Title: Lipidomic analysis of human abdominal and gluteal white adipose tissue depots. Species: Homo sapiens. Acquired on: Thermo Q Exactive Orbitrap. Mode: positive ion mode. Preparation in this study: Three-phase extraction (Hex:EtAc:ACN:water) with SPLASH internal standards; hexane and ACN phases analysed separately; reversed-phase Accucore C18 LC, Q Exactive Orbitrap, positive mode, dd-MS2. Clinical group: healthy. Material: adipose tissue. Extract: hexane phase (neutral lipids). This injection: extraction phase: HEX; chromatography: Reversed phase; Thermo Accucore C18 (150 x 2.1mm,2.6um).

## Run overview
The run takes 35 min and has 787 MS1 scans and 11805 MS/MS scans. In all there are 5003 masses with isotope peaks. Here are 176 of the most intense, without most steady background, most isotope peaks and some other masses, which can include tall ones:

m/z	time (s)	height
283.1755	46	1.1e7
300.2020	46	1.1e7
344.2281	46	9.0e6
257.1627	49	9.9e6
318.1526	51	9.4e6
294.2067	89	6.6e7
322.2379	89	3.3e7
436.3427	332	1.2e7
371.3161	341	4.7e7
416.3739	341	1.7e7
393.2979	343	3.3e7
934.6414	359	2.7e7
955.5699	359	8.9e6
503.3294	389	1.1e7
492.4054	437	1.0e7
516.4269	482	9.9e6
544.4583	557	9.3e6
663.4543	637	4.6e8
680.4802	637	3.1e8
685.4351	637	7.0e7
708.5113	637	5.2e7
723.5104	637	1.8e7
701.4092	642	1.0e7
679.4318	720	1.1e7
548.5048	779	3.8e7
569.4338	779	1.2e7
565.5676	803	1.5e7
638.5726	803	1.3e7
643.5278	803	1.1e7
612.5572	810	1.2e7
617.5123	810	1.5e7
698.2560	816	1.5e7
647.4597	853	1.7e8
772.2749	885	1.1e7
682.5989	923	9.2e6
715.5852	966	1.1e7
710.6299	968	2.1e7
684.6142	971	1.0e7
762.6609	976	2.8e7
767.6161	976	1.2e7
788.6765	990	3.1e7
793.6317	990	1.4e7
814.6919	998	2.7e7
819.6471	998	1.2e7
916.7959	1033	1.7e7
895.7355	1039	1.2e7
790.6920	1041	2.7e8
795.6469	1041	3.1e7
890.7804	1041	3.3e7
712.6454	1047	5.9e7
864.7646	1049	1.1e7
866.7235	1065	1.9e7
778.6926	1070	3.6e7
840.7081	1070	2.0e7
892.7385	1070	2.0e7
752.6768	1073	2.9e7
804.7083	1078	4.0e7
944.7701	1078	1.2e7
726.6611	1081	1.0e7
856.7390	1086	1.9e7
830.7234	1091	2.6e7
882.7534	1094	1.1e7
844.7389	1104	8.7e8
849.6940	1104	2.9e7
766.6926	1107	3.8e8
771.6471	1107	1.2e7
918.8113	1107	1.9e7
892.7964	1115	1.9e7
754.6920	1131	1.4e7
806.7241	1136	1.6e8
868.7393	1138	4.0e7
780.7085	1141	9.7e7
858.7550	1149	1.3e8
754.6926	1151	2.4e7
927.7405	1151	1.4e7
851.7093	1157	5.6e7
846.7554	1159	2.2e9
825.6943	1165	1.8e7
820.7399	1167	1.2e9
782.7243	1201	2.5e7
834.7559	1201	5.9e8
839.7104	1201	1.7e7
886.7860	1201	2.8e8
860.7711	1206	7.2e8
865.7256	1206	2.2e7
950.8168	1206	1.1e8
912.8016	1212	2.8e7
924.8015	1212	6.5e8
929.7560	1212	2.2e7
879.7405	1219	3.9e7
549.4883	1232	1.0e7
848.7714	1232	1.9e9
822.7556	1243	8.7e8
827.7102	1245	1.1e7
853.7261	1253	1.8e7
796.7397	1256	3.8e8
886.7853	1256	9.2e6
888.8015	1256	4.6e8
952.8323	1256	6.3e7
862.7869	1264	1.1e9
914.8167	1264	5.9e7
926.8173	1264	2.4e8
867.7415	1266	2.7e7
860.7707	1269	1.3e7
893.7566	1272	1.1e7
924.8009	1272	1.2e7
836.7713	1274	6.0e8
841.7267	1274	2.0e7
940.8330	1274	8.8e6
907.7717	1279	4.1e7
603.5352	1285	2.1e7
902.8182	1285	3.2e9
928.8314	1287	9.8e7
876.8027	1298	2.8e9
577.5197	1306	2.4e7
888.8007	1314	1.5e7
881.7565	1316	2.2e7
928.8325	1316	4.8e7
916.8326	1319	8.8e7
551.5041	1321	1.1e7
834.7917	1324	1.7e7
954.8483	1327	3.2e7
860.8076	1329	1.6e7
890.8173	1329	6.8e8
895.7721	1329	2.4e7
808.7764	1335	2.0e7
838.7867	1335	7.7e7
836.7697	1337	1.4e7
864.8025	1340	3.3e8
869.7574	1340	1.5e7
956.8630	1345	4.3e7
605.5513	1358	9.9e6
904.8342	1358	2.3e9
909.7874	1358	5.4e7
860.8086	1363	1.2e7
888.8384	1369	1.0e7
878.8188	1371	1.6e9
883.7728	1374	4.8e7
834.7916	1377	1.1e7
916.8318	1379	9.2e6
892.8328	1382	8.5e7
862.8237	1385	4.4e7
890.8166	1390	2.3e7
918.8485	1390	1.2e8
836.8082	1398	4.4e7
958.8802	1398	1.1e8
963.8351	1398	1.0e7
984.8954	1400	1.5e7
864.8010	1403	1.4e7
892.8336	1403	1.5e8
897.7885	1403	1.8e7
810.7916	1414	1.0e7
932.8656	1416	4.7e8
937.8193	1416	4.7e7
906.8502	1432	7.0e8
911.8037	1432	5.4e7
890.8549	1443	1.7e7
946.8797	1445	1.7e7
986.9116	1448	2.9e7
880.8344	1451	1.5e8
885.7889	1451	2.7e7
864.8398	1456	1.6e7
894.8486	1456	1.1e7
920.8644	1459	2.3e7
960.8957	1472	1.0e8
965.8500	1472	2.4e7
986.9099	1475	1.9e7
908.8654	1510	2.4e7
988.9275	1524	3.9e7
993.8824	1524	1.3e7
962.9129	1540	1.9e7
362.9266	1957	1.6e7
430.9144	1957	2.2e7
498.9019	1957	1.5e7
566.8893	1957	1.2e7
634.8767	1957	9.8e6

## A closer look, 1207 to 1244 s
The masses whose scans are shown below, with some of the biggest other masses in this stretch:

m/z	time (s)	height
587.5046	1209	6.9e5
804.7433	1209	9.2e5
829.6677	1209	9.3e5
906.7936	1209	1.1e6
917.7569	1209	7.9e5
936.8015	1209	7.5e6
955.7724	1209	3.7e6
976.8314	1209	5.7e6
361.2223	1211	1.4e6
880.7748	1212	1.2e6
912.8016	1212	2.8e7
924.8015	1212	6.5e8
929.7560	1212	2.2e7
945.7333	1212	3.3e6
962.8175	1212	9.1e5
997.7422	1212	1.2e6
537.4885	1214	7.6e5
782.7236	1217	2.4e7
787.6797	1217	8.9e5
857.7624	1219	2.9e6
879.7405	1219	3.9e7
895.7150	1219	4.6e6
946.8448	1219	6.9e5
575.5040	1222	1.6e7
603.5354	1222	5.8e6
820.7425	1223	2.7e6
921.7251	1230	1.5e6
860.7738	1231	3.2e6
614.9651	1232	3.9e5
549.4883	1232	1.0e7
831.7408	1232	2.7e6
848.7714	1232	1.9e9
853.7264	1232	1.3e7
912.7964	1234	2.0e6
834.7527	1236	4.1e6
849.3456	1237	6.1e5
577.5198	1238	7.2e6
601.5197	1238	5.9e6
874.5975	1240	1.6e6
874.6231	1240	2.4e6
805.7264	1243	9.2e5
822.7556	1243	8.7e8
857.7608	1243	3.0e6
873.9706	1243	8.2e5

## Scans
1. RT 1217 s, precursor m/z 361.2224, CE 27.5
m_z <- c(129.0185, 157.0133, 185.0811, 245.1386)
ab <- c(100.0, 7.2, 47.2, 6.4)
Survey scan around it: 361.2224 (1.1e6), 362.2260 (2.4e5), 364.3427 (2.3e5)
Level 2: Tributyl citrate | C18H32O7 | [M+H]+ | CCCCOC(=O)CC(O)(CC(=O)OCCCC)C(=O)OCCCC. Compound class: Organic acids and derivatives > Carboxylic acids and derivatives.
Peaks:
- m/z 185.0811 C9H13O4+
- m/z 157.0133 C6H5O5+
- m/z 129.0185 C5H5O4+

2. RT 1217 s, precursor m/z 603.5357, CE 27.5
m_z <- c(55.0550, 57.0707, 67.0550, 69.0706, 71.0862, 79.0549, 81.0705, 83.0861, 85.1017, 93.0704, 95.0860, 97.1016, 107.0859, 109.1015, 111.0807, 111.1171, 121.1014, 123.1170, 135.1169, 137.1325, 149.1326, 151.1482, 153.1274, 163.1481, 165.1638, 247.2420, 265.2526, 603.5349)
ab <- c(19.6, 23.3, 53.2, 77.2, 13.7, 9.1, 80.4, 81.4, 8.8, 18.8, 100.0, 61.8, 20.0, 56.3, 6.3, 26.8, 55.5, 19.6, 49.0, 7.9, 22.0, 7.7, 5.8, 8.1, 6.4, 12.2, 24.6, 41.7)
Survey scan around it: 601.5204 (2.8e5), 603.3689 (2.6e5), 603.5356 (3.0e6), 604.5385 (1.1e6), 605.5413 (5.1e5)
The ion is C39H71O4+. Class: Glycerolipids.
Peaks:
- m/z 603.5349 C39H71O4+ (precursor)
- m/z 165.1638 C12H21+
- m/z 163.1481 C12H19+
- m/z 153.1274 C10H17O+
- m/z 151.1482 C11H19+
- m/z 137.1325 C10H17+
- m/z 111.1171 C8H15+
- m/z 111.0807 C7H11O+
- m/z 109.1015 C8H13+
- m/z 107.0859 C8H11+
- m/z 97.1016 C7H13+
- m/z 95.0860 C7H11+
- m/z 93.0704 C7H9+
- m/z 85.1017 C6H13+
- m/z 83.0861 C6H11+
- m/z 81.0705 C6H9+
- m/z 79.0549 C6H7+
- m/z 71.0862 C5H11+
- m/z 69.0706 C5H9+
- m/z 67.0550 C5H7+
- m/z 57.0707 C4H9+
- m/z 55.0550 C4H7+

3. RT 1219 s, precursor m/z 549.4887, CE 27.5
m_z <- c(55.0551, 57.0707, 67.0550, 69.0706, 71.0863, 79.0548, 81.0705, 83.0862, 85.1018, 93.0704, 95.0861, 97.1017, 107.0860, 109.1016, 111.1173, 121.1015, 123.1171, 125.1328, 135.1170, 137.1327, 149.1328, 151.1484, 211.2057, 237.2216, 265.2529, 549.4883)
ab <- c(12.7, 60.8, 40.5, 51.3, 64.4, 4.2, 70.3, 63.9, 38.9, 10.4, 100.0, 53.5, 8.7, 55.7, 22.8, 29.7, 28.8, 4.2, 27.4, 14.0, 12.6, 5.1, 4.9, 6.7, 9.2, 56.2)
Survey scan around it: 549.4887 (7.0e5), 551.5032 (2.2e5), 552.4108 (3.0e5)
The ion is C35H65O4+. Class: Glycerolipids.
Peaks:
- m/z 549.4883 C35H65O4+ (precursor)
- m/z 265.2529 C18H33O+
- m/z 237.2216 C16H29O+
- m/z 211.2057 C14H27O+
- m/z 151.1484 C11H19+
- m/z 137.1327 C10H17+
- m/z 125.1328 C9H17+
- m/z 111.1173 C8H15+
- m/z 109.1016 C8H13+
- m/z 107.0860 C8H11+
- m/z 97.1017 C7H13+
- m/z 95.0861 C7H11+
- m/z 93.0704 C7H9+
- m/z 85.1018 C6H13+
- m/z 83.0862 C6H11+
- m/z 81.0705 C6H9+
- m/z 79.0548 C6H7+
- m/z 71.0863 C5H11+
- m/z 69.0706 C5H9+
- m/z 67.0550 C5H7+
- m/z 57.0707 C4H9+
- m/z 55.0551 C4H7+

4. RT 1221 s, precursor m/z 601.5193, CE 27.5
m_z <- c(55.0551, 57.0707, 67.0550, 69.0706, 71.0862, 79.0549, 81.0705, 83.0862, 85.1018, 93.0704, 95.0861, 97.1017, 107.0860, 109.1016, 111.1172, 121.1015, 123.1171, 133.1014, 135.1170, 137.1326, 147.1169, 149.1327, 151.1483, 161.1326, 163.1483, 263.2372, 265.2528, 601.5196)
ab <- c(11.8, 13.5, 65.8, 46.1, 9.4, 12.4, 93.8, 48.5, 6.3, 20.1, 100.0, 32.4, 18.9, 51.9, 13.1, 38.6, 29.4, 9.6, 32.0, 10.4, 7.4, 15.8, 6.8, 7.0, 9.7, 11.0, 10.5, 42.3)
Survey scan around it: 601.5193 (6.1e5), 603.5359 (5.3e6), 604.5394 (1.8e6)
The ion is C39H69O4+. Class: Glycerolipids.
Peaks:
- m/z 601.5196 C39H69O4+ (precursor)
- m/z 265.2528 C18H33O+
- m/z 263.2372 C18H31O+
- m/z 163.1483 C12H19+
- m/z 161.1326 C12H17+
- m/z 151.1483 C11H19+
- m/z 147.1169 C11H15+
- m/z 137.1326 C10H17+
- m/z 133.1014 C10H13+
- m/z 111.1172 C8H15+
- m/z 109.1016 C8H13+
- m/z 107.0860 C8H11+
- m/z 97.1017 C7H13+
- m/z 95.0861 C7H11+
- m/z 93.0704 C7H9+
- m/z 85.1018 C6H13+
- m/z 83.0862 C6H11+
- m/z 81.0705 C6H9+
- m/z 79.0549 C6H7+
- m/z 71.0862 C5H11+
- m/z 69.0706 C5H9+
- m/z 67.0550 C5H7+
- m/z 57.0707 C4H9+
- m/z 55.0551 C4H7+

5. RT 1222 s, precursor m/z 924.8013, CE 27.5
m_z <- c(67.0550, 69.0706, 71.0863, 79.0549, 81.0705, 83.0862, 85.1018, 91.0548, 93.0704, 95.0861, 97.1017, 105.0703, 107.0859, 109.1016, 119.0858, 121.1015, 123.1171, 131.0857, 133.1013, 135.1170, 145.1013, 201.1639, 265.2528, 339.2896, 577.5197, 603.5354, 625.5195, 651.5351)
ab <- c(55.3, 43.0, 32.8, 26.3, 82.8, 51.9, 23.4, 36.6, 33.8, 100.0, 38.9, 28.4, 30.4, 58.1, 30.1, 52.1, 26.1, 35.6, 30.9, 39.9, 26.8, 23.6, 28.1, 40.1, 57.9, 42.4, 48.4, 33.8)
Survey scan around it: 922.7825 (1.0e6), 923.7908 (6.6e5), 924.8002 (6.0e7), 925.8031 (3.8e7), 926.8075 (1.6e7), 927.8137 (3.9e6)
Level 3: TG 56:6 | C59H102O6 | [M+NH4]+.
Peaks:
- m/z 651.5351 C43H71O4+
- m/z 625.5195 C41H69O4+
- m/z 603.5354 C39H71O4+
- m/z 577.5197 C37H69O4+
- m/z 339.2896 C21H39O3+
- m/z 265.2528 C18H33O+
- m/z 201.1639 C15H21+
- m/z 145.1013 C11H13+
- m/z 133.1013 C10H13+
- m/z 131.0857 C10H11+
- m/z 119.0858 C9H11+
- m/z 109.1016 C8H13+
- m/z 107.0859 C8H11+
- m/z 105.0703 C8H9+
- m/z 97.1017 C7H13+
- m/z 95.0861 C7H11+
- m/z 93.0704 C7H9+
- m/z 91.0548 C7H7+
- m/z 85.1018 C6H13+
- m/z 83.0862 C6H11+
- m/z 81.0705 C6H9+
- m/z 79.0549 C6H7+
- m/z 71.0863 C5H11+
- m/z 69.0706 C5H9+
- m/z 67.0550 C5H7+

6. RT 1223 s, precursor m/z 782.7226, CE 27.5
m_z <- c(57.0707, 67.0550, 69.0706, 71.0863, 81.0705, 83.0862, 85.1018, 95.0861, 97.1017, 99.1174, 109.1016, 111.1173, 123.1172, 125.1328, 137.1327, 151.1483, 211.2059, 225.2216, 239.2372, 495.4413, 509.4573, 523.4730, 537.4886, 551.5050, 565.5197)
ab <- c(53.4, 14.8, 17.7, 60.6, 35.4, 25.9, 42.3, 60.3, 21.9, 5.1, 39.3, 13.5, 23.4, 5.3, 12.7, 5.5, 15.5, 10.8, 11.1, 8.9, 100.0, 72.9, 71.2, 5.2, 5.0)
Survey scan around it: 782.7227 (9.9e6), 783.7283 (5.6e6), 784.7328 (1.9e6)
triacylglycerol; TG 45:0; C48H92O6; [M+NH4]+.
Peaks:
- m/z 565.5197 C36H69O4+
- m/z 551.5050 C35H67O4+
- m/z 537.4886 C34H65O4+
- m/z 523.4730 C33H63O4+
- m/z 509.4573 C32H61O4+
- m/z 495.4413 C31H59O4+
- m/z 239.2372 C16H31O+
- m/z 225.2216 C15H29O+
- m/z 211.2059 C14H27O+
- m/z 151.1483 C11H19+
- m/z 137.1327 C10H17+
- m/z 125.1328 C9H17+
- m/z 111.1173 C8H15+
- m/z 109.1016 C8H13+
- m/z 99.1174 C7H15+
- m/z 97.1017 C7H13+
- m/z 95.0861 C7H11+
- m/z 85.1018 C6H13+
- m/z 83.0862 C6H11+
- m/z 81.0705 C6H9+
- m/z 71.0863 C5H11+
- m/z 69.0706 C5H9+
- m/z 67.0550 C5H7+
- m/z 57.0707 C4H9+

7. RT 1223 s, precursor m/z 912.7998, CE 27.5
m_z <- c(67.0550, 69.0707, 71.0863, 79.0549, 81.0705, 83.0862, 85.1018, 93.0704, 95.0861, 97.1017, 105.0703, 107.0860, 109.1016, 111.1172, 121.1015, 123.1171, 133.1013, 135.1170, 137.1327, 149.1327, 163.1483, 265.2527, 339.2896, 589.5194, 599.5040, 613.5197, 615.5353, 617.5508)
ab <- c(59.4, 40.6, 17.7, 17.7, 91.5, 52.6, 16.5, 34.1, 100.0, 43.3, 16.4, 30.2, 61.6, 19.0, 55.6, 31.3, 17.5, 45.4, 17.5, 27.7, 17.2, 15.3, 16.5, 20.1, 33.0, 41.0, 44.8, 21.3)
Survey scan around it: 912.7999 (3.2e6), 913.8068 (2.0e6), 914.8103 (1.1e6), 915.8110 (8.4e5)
triacylglycerol; TG 55:5; C58H102O6; [M+NH4]+.
Peaks:
- m/z 617.5508 C40H73O4+
- m/z 615.5353 C40H71O4+
- m/z 613.5197 C40H69O4+
- m/z 599.5040 C39H67O4+
- m/z 589.5194 C38H69O4+
- m/z 339.2896 C21H39O3+
- m/z 265.2527 C18H33O+
- m/z 163.1483 C12H19+
- m/z 137.1327 C10H17+
- m/z 133.1013 C10H13+
- m/z 111.1172 C8H15+
- m/z 109.1016 C8H13+
- m/z 107.0860 C8H11+
- m/z 105.0703 C8H9+
- m/z 97.1017 C7H13+
- m/z 95.0861 C7H11+
- m/z 93.0704 C7H9+
- m/z 85.1018 C6H13+
- m/z 83.0862 C6H11+
- m/z 81.0705 C6H9+
- m/z 79.0549 C6H7+
- m/z 71.0863 C5H11+
- m/z 69.0707 C5H9+
- m/z 67.0550 C5H7+

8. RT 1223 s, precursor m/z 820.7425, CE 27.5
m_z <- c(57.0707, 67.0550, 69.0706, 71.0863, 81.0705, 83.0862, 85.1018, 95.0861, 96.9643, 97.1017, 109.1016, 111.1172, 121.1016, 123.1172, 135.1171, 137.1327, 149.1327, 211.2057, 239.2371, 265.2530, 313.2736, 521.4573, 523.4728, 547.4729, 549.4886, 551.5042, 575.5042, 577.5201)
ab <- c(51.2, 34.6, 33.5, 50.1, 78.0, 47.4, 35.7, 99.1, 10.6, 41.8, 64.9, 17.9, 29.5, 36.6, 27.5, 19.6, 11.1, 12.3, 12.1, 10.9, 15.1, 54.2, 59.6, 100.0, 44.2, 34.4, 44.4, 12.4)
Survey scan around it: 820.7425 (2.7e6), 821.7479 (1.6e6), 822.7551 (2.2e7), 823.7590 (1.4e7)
Level 3: TG 48:2 | C51H94O6 | [M+NH4]+.
Peaks:
- m/z 577.5201 C37H69O4+
- m/z 575.5042 C37H67O4+
- m/z 551.5042 C35H67O4+
- m/z 549.4886 C35H65O4+
- m/z 547.4729 C35H63O4+
- m/z 523.4728 C33H63O4+
- m/z 521.4573 C33H61O4+
- m/z 265.2530 C18H33O+
- m/z 239.2371 C16H31O+
- m/z 211.2057 C14H27O+
- m/z 137.1327 C10H17+
- m/z 111.1172 C8H15+
- m/z 109.1016 C8H13+
- m/z 97.1017 C7H13+
- m/z 95.0861 C7H11+
- m/z 85.1018 C6H13+
- m/z 83.0862 C6H11+
- m/z 81.0705 C6H9+
- m/z 71.0863 C5H11+
- m/z 69.0706 C5H9+
- m/z 67.0550 C5H7+
- m/z 57.0707 C4H9+

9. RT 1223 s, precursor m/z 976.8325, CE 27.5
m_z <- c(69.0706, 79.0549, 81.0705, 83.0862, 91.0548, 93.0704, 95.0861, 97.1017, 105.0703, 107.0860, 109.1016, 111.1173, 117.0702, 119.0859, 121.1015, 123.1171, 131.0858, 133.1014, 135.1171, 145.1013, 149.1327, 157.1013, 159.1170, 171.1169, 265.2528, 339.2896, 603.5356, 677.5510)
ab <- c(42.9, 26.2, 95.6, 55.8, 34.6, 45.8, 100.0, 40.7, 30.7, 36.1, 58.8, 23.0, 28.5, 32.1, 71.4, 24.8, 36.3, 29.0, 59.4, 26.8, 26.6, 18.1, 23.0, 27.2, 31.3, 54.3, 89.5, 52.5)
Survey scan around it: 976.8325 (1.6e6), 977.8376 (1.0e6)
[M+NH4]+ of TG 60:8, C63H106O6 (rule-based lipid annotation).
Peaks:
- m/z 677.5510 C45H73O4+
- m/z 603.5356 C39H71O4+
- m/z 339.2896 C21H39O3+
- m/z 265.2528 C18H33O+
- m/z 171.1169 C13H15+
- m/z 159.1170 C12H15+
- m/z 157.1013 C12H13+
- m/z 145.1013 C11H13+
- m/z 133.1014 C10H13+
- m/z 131.0858 C10H11+
- m/z 119.0859 C9H11+
- m/z 117.0702 C9H9+
- m/z 111.1173 C8H15+
- m/z 109.1016 C8H13+
- m/z 107.0860 C8H11+
- m/z 105.0703 C8H9+
- m/z 97.1017 C7H13+
- m/z 95.0861 C7H11+
- m/z 93.0704 C7H9+
- m/z 91.0548 C7H7+
- m/z 83.0862 C6H11+
- m/z 81.0705 C6H9+
- m/z 79.0549 C6H7+
- m/z 69.0706 C5H9+

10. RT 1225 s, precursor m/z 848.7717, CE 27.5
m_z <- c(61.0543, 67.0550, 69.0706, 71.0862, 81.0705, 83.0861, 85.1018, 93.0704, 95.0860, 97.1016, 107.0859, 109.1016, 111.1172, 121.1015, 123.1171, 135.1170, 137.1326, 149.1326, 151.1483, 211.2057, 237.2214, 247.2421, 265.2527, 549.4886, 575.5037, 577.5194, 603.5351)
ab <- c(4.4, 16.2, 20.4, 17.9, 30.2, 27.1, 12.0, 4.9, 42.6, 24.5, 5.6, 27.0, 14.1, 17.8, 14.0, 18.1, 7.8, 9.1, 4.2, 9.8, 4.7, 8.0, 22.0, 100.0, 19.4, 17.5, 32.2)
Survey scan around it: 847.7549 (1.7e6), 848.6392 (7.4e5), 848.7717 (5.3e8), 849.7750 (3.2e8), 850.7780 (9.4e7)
triacylglycerol; TG 50:2; C53H98O6; [M+NH4]+.
Peaks:
- m/z 603.5351 C39H71O4+
- m/z 577.5194 C37H69O4+
- m/z 575.5037 C37H67O4+
- m/z 549.4886 C35H65O4+
- m/z 265.2527 C18H33O+
- m/z 247.2421 C18H31+
- m/z 237.2214 C16H29O+
- m/z 211.2057 C14H27O+
- m/z 151.1483 C11H19+
- m/z 137.1326 C10H17+
- m/z 111.1172 C8H15+
- m/z 109.1016 C8H13+
- m/z 107.0859 C8H11+
- m/z 97.1016 C7H13+
- m/z 95.0860 C7H11+
- m/z 93.0704 C7H9+
- m/z 85.1018 C6H13+
- m/z 83.0861 C6H11+
- m/z 81.0705 C6H9+
- m/z 71.0862 C5H11+
- m/z 69.0706 C5H9+
- m/z 67.0550 C5H7+

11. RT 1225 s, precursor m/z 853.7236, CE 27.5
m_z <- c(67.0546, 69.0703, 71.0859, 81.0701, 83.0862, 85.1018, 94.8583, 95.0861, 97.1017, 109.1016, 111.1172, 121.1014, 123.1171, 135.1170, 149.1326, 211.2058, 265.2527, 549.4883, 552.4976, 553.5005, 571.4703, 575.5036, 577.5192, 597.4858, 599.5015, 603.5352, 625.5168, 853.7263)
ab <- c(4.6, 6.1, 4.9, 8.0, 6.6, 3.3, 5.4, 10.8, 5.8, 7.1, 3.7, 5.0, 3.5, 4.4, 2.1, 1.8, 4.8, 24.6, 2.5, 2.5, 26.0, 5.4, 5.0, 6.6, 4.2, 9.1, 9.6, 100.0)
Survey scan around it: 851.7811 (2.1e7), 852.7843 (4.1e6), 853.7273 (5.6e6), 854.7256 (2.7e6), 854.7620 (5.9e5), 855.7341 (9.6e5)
Elutes with scan 10, and together they fit one molecule, C53H98O6, as [M+NH4]+ there and [M+Na]+ here. The ion is then C53H98NaO6+.
Peaks:
- m/z 853.7263 C53H98NaO6+ (precursor)
- m/z 625.5168 C39H70NaO4+
- m/z 599.5015 C37H68NaO4+
- m/z 597.4858 C37H66NaO4+
- m/z 577.5192 C35H70NaO4+
- m/z 571.4703 C35H64NaO4+
- m/z 553.5005 C38H65O2+
- m/z 265.2527 C18H33O+
- m/z 211.2058 C14H27O+
- m/z 111.1172 C8H15+
- m/z 109.1016 C8H13+
- m/z 97.1017 C7H13+
- m/z 95.0861 C7H11+
- m/z 85.1018 C6H13+
- m/z 83.0862 C6H11+
- m/z 81.0701 C6H9+
- m/z 71.0859 C5H11+
- m/z 69.0703 C5H9+
- m/z 67.0546 C5H7+

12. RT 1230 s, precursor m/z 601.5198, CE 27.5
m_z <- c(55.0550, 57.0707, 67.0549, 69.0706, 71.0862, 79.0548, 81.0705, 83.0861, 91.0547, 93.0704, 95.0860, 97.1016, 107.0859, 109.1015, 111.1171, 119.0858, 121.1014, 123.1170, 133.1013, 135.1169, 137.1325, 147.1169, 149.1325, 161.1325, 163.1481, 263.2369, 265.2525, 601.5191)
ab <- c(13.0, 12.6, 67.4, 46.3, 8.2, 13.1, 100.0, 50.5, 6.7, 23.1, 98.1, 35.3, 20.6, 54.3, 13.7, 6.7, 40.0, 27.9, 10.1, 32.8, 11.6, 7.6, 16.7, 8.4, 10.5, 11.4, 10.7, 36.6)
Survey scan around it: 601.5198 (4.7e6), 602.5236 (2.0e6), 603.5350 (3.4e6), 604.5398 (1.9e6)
The ion is C39H69O4+. Class: Glycerolipids.
Peaks:
- m/z 601.5191 C39H69O4+ (precursor)
- m/z 163.1481 C12H19+
- m/z 161.1325 C12H17+
- m/z 147.1169 C11H15+
- m/z 137.1325 C10H17+
- m/z 133.1013 C10H13+
- m/z 119.0858 C9H11+
- m/z 111.1171 C8H15+
- m/z 109.1015 C8H13+
- m/z 107.0859 C8H11+
- m/z 97.1016 C7H13+
- m/z 95.0860 C7H11+
- m/z 93.0704 C7H9+
- m/z 91.0547 C7H7+
- m/z 83.0861 C6H11+
- m/z 81.0705 C6H9+
- m/z 79.0548 C6H7+
- m/z 71.0862 C5H11+
- m/z 69.0706 C5H9+
- m/z 67.0549 C5H7+
- m/z 57.0707 C4H9+
- m/z 55.0550 C4H7+

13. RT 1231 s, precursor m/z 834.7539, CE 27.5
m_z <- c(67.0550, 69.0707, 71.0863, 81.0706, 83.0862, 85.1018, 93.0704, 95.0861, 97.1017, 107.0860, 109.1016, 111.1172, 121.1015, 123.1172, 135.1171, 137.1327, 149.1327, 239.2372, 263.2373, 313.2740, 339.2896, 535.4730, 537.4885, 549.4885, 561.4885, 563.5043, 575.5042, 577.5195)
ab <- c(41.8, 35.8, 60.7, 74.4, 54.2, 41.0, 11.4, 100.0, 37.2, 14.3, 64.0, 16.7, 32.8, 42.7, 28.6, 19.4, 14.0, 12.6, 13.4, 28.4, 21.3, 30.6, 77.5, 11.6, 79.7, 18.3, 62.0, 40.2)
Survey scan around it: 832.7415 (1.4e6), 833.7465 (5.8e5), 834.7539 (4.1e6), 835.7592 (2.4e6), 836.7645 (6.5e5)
triacylglycerol; TG 49:2; C52H96O6; [M+NH4]+.
Peaks:
- m/z 577.5195 C37H69O4+
- m/z 575.5042 C37H67O4+
- m/z 563.5043 C36H67O4+
- m/z 561.4885 C36H65O4+
- m/z 549.4885 C35H65O4+
- m/z 537.4885 C34H65O4+
- m/z 535.4730 C34H63O4+
- m/z 339.2896 C21H39O3+
- m/z 313.2740 C19H37O3+
- m/z 263.2373 C18H31O+
- m/z 239.2372 C16H31O+
- m/z 137.1327 C10H17+
- m/z 111.1172 C8H15+
- m/z 109.1016 C8H13+
- m/z 107.0860 C8H11+
- m/z 97.1017 C7H13+
- m/z 95.0861 C7H11+
- m/z 93.0704 C7H9+
- m/z 85.1018 C6H13+
- m/z 83.0862 C6H11+
- m/z 81.0706 C6H9+
- m/z 71.0863 C5H11+
- m/z 69.0707 C5H9+
- m/z 67.0550 C5H7+

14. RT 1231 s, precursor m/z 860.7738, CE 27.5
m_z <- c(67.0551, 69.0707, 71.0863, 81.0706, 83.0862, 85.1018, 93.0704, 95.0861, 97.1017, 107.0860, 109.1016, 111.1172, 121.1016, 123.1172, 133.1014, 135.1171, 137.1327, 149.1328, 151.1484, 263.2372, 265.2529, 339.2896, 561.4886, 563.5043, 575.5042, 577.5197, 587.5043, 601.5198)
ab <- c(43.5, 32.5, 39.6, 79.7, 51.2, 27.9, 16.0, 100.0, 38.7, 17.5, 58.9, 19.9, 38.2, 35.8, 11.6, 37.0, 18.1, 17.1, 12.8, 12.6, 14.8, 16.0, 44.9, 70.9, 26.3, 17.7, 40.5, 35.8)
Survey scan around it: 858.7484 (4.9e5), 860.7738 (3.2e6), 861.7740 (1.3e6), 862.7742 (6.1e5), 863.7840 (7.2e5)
Lipid: TG 51:3 (C54H98O6, [M+NH4]+).
Peaks:
- m/z 601.5198 C39H69O4+
- m/z 587.5043 C38H67O4+
- m/z 577.5197 C37H69O4+
- m/z 575.5042 C37H67O4+
- m/z 563.5043 C36H67O4+
- m/z 561.4886 C36H65O4+
- m/z 339.2896 C21H39O3+
- m/z 265.2529 C18H33O+
- m/z 263.2372 C18H31O+
- m/z 151.1484 C11H19+
- m/z 137.1327 C10H17+
- m/z 133.1014 C10H13+
- m/z 111.1172 C8H15+
- m/z 109.1016 C8H13+
- m/z 107.0860 C8H11+
- m/z 97.1017 C7H13+
- m/z 95.0861 C7H11+
- m/z 93.0704 C7H9+
- m/z 85.1018 C6H13+
- m/z 83.0862 C6H11+
- m/z 81.0706 C6H9+
- m/z 71.0863 C5H11+
- m/z 69.0707 C5H9+
- m/z 67.0551 C5H7+

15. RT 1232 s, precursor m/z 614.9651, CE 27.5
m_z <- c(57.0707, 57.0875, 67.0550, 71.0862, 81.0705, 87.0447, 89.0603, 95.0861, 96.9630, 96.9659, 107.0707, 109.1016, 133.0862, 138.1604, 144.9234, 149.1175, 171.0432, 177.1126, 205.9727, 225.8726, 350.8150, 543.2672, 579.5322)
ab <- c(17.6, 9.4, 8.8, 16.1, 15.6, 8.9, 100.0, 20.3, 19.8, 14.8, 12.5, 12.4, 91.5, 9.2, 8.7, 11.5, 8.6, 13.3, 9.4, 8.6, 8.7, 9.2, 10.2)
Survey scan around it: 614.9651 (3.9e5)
By mass alone: 133.0862 C6H13O3+, 109.1016 C8H13+, 107.0707 C4H11O3+, 95.0861 C7H11+, 89.0603 C4H9O2+, 87.0447 C4H7O2+, 81.0705 C6H9+, 71.0862 C5H11+, 67.0550 C5H7+, 57.0707 C4H9+.

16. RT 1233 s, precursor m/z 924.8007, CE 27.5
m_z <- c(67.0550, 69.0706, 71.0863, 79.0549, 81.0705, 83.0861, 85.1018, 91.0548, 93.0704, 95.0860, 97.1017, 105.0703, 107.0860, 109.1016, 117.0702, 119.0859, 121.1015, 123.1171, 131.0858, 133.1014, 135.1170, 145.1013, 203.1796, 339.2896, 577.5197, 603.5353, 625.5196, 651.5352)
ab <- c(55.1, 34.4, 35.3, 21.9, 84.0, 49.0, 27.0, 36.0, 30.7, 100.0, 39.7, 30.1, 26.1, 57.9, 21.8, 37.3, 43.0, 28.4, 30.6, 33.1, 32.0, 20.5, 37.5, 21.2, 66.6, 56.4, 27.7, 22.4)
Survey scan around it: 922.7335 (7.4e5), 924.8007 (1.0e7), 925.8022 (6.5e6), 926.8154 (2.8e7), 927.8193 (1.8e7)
Lipid: TG 56:6 (C59H102O6, [M+NH4]+). Sum composition; the individual chains are not resolved.
Peaks:
- m/z 651.5352 C43H71O4+
- m/z 625.5196 C41H69O4+
- m/z 603.5353 C39H71O4+
- m/z 577.5197 C37H69O4+
- m/z 339.2896 C21H39O3+
- m/z 203.1796 C15H23+
- m/z 145.1013 C11H13+
- m/z 133.1014 C10H13+
- m/z 131.0858 C10H11+
- m/z 119.0859 C9H11+
- m/z 117.0702 C9H9+
- m/z 109.1016 C8H13+
- m/z 107.0860 C8H11+
- m/z 105.0703 C8H9+
- m/z 97.1017 C7H13+
- m/z 95.0860 C7H11+
- m/z 93.0704 C7H9+
- m/z 91.0548 C7H7+
- m/z 85.1018 C6H13+
- m/z 83.0861 C6H11+
- m/z 81.0705 C6H9+
- m/z 79.0549 C6H7+
- m/z 71.0863 C5H11+
- m/z 69.0706 C5H9+
- m/z 67.0550 C5H7+

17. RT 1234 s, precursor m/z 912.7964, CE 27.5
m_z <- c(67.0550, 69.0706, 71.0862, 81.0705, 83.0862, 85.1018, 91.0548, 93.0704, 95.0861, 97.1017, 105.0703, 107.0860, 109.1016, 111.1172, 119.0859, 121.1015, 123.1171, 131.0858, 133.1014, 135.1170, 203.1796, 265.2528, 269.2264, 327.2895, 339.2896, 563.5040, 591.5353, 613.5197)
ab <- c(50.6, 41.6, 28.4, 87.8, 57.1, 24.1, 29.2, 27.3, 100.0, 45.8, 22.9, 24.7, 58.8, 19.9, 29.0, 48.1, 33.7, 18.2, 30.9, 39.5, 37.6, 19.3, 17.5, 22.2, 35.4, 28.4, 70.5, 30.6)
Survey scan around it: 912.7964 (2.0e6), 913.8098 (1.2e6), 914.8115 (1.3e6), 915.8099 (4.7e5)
The ion is C56H107NNaO6+. This ion alone may not settle the call.
Peaks:
- m/z 613.5197 C38H70NaO4+
- m/z 327.2895 C20H39O3+
- m/z 265.2528 C18H33O+
- m/z 203.1796 C15H23+
- m/z 133.1014 C10H13+
- m/z 131.0858 C10H11+
- m/z 119.0859 C9H11+
- m/z 111.1172 C8H15+
- m/z 109.1016 C8H13+
- m/z 107.0860 C8H11+
- m/z 105.0703 C8H9+
- m/z 97.1017 C7H13+
- m/z 95.0861 C7H11+
- m/z 93.0704 C7H9+
- m/z 91.0548 C7H7+
- m/z 85.1018 C6H13+
- m/z 83.0862 C6H11+
- m/z 81.0705 C6H9+
- m/z 71.0862 C5H11+
- m/z 69.0706 C5H9+
- m/z 67.0550 C5H7+

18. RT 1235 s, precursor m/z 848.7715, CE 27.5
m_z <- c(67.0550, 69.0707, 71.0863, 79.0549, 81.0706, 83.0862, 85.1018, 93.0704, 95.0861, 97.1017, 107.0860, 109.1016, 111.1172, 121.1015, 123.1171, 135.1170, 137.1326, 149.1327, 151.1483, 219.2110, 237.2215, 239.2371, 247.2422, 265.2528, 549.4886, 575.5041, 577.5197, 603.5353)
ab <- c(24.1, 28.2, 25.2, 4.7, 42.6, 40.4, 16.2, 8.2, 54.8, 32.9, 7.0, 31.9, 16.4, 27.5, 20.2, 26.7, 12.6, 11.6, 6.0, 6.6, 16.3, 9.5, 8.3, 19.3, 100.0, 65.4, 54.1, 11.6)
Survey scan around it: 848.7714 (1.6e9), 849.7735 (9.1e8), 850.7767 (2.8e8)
triacylglycerol; TG 50:2; C53H98O6; [M+NH4]+.
Peaks:
- m/z 603.5353 C39H71O4+
- m/z 577.5197 C37H69O4+
- m/z 575.5041 C37H67O4+
- m/z 549.4886 C35H65O4+
- m/z 265.2528 C18H33O+
- m/z 247.2422 C18H31+
- m/z 239.2371 C16H31O+
- m/z 237.2215 C16H29O+
- m/z 219.2110 C16H27+
- m/z 151.1483 C11H19+
- m/z 137.1326 C10H17+
- m/z 111.1172 C8H15+
- m/z 109.1016 C8H13+
- m/z 107.0860 C8H11+
- m/z 97.1017 C7H13+
- m/z 95.0861 C7H11+
- m/z 93.0704 C7H9+
- m/z 85.1018 C6H13+
- m/z 83.0862 C6H11+
- m/z 81.0706 C6H9+
- m/z 79.0549 C6H7+
- m/z 71.0863 C5H11+
- m/z 69.0707 C5H9+
- m/z 67.0550 C5H7+

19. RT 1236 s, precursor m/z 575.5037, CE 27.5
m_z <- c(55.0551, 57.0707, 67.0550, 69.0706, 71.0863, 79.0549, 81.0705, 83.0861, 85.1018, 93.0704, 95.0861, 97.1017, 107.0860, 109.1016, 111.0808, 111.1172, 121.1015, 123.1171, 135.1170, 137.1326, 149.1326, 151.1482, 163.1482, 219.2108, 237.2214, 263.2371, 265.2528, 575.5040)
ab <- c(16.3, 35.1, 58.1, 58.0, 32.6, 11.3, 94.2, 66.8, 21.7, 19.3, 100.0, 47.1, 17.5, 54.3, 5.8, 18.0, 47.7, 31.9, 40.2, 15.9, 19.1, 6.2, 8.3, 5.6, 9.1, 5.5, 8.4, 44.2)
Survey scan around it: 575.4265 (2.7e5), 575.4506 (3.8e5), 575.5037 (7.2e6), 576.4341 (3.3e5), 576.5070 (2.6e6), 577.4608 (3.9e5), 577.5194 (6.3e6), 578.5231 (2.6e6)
The ion is C37H67O4+. Class: Glycerolipids.
Peaks:
- m/z 575.5040 C37H67O4+ (precursor)
- m/z 265.2528 C18H33O+
- m/z 263.2371 C18H31O+
- m/z 237.2214 C16H29O+
- m/z 219.2108 C16H27+
- m/z 163.1482 C12H19+
- m/z 151.1482 C11H19+
- m/z 137.1326 C10H17+
- m/z 111.1172 C8H15+
- m/z 111.0808 C7H11O+
- m/z 109.1016 C8H13+
- m/z 107.0860 C8H11+
- m/z 97.1017 C7H13+
- m/z 95.0861 C7H11+
- m/z 93.0704 C7H9+
- m/z 85.1018 C6H13+
- m/z 83.0861 C6H11+
- m/z 81.0705 C6H9+
- m/z 79.0549 C6H7+
- m/z 71.0863 C5H11+
- m/z 69.0706 C5H9+
- m/z 67.0550 C5H7+
- m/z 57.0707 C4H9+
- m/z 55.0551 C4H7+

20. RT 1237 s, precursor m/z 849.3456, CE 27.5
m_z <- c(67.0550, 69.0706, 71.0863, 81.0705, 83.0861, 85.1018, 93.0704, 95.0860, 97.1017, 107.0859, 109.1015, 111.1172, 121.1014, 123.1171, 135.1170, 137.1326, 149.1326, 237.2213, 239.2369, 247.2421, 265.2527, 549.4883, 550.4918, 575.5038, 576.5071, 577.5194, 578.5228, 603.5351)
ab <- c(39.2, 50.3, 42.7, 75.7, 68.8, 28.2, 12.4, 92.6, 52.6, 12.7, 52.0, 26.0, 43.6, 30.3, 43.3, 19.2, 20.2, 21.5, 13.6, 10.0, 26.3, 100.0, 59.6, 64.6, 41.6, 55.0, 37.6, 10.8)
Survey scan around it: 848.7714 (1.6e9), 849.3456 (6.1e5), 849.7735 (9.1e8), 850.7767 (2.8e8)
By mass alone: 137.1326 C10H17+, 111.1172 C8H15+, 109.1015 C8H13+, 107.0859 C8H11+, 97.1017 C7H13+, 95.0860 C7H11+, 93.0704 C7H9+, 85.1018 C6H13+, 83.0861 C6H11+, 81.0705 C6H9+, 71.0863 C5H11+, 69.0706 C5H9+, 67.0550 C5H7+. The spectrum may be mixed.

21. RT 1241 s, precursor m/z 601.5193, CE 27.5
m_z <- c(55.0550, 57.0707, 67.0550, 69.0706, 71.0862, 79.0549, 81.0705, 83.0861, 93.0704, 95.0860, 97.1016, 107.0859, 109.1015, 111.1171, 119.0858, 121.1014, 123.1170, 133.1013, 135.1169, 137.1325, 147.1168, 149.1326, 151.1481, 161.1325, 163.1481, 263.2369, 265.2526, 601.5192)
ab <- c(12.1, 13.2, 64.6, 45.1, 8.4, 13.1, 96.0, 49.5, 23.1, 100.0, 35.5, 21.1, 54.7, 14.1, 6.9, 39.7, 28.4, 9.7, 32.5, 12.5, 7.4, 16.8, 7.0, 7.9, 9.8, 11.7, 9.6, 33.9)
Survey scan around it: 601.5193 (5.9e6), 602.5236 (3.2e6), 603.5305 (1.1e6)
The ion is C39H69O4+. Class: Glycerolipids.
Peaks:
- m/z 601.5192 C39H69O4+ (precursor)
- m/z 163.1481 C12H19+
- m/z 161.1325 C12H17+
- m/z 151.1481 C11H19+
- m/z 147.1168 C11H15+
- m/z 137.1325 C10H17+
- m/z 133.1013 C10H13+
- m/z 119.0858 C9H11+
- m/z 111.1171 C8H15+
- m/z 109.1015 C8H13+
- m/z 107.0859 C8H11+
- m/z 97.1016 C7H13+
- m/z 95.0860 C7H11+
- m/z 93.0704 C7H9+
- m/z 83.0861 C6H11+
- m/z 81.0705 C6H9+
- m/z 79.0549 C6H7+
- m/z 71.0862 C5H11+
- m/z 69.0706 C5H9+
- m/z 67.0550 C5H7+
- m/z 57.0707 C4H9+
- m/z 55.0550 C4H7+

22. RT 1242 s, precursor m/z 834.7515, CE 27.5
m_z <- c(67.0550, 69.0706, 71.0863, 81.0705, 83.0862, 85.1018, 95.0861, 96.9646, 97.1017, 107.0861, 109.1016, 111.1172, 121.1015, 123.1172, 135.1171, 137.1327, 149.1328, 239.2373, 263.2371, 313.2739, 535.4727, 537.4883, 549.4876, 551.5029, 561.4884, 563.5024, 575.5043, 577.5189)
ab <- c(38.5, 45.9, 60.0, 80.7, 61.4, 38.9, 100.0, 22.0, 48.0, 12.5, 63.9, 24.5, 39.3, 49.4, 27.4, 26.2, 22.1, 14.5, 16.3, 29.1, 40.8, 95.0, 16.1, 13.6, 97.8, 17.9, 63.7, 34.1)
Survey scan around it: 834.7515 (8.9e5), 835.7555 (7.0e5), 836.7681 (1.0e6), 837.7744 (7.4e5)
[M+NH4]+ of TG 49:2, C52H96O6 (rule-based lipid annotation).
Peaks:
- m/z 575.5043 C37H67O4+
- m/z 561.4884 C36H65O4+
- m/z 537.4883 C34H65O4+
- m/z 535.4727 C34H63O4+
- m/z 313.2739 C19H37O3+
- m/z 263.2371 C18H31O+
- m/z 239.2373 C16H31O+
- m/z 137.1327 C10H17+
- m/z 111.1172 C8H15+
- m/z 109.1016 C8H13+
- m/z 107.0861 C8H11+
- m/z 97.1017 C7H13+
- m/z 95.0861 C7H11+
- m/z 85.1018 C6H13+
- m/z 83.0862 C6H11+
- m/z 81.0705 C6H9+
- m/z 71.0863 C5H11+
- m/z 69.0706 C5H9+
- m/z 67.0550 C5H7+

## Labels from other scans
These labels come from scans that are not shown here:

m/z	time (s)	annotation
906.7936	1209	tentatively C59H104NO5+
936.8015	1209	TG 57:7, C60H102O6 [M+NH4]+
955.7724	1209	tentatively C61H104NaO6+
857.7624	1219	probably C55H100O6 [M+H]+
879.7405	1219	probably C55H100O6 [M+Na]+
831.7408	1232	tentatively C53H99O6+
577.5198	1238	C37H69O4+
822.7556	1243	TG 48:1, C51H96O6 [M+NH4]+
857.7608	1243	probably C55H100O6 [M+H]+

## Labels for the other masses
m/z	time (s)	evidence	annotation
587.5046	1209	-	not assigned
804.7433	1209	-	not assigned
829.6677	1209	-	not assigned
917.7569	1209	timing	probably [M+Na]+ of the molecule that gives 912.8016 (TG 55:5)
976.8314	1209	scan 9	TG 60:8, C63H106O6 [M+NH4]+
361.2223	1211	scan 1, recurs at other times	putatively Tributyl citrate, C18H32O7 [M+H]+, usually a lab contaminant (perhaps background, or a peak's tail)
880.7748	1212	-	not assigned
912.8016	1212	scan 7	TG 55:5, C58H102O6 [M+NH4]+
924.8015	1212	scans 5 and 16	TG 56:6, C59H102O6 [M+NH4]+
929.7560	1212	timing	probably [M+Na]+ of the molecule that gives 924.8015 (TG 56:6)
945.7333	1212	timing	probably [M+K]+ of the molecule that gives 924.8015 (TG 56:6)
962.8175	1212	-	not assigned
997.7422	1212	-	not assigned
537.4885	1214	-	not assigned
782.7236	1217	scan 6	TG 45:0, C48H92O6 [M+NH4]+
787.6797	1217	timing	probably [M+Na]+ of the molecule that gives 782.7236 (TG 45:0)
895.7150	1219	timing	probably [M+K]+ of the molecule that gives 879.7405 (C55H100O6)
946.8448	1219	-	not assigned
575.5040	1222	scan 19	C37H67O4+
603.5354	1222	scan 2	C39H71O4+
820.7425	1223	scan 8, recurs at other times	TG 48:2, C51H94O6 [M+NH4]+ (perhaps background, or a peak's tail)
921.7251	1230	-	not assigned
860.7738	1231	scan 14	TG 51:3, C54H98O6 [M+NH4]+
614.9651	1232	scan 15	not assigned
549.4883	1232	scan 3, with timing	C35H65O4+, probably an in-source fragment of the molecule that gives 848.7714 (TG 50:2)
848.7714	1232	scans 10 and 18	TG 50:2, C53H98O6 [M+NH4]+
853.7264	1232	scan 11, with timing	probably [M+Na]+ of the molecule that gives 848.7714 (TG 50:2)
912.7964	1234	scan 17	probably C56H107NNaO6+
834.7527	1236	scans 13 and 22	TG 49:2, C52H96O6 [M+NH4]+
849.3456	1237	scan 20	not assigned
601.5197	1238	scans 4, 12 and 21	C39H69O4+
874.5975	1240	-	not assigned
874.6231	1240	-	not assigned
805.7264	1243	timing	probably [M+H]+ of the molecule that gives 822.7556 (TG 48:1)
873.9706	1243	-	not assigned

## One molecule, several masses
- At 1212 s, 3 masses probably come from one molecule, TG 56:6 (C59H102O6): 924.8015 [M+NH4]+, 929.7560 [M+Na]+ and 945.7333 [M+K]+.
- At 1212 s, 2 masses probably come from one molecule, TG 55:5 (C58H102O6): 912.8016 [M+NH4]+ and 917.7569 [M+Na]+.
- At 1217 s, 2 masses probably come from one molecule, TG 45:0 (C48H92O6): 782.7236 [M+NH4]+ and 787.6797 [M+Na]+.
- At 1219 s, 2 masses probably come from one molecule, C55H100O6: 879.7405 [M+Na]+ and 895.7150 [M+K]+.
- At 1232 s, 3 masses probably come from one molecule, TG 50:2 (C53H98O6): 848.7714 [M+NH4]+, 853.7264 [M+Na]+ and 549.4883 fragment.
- At 1243 s, 2 masses probably come from one molecule, TG 48:1 (C51H96O6): 822.7556 [M+NH4]+ and 805.7264 [M+H]+.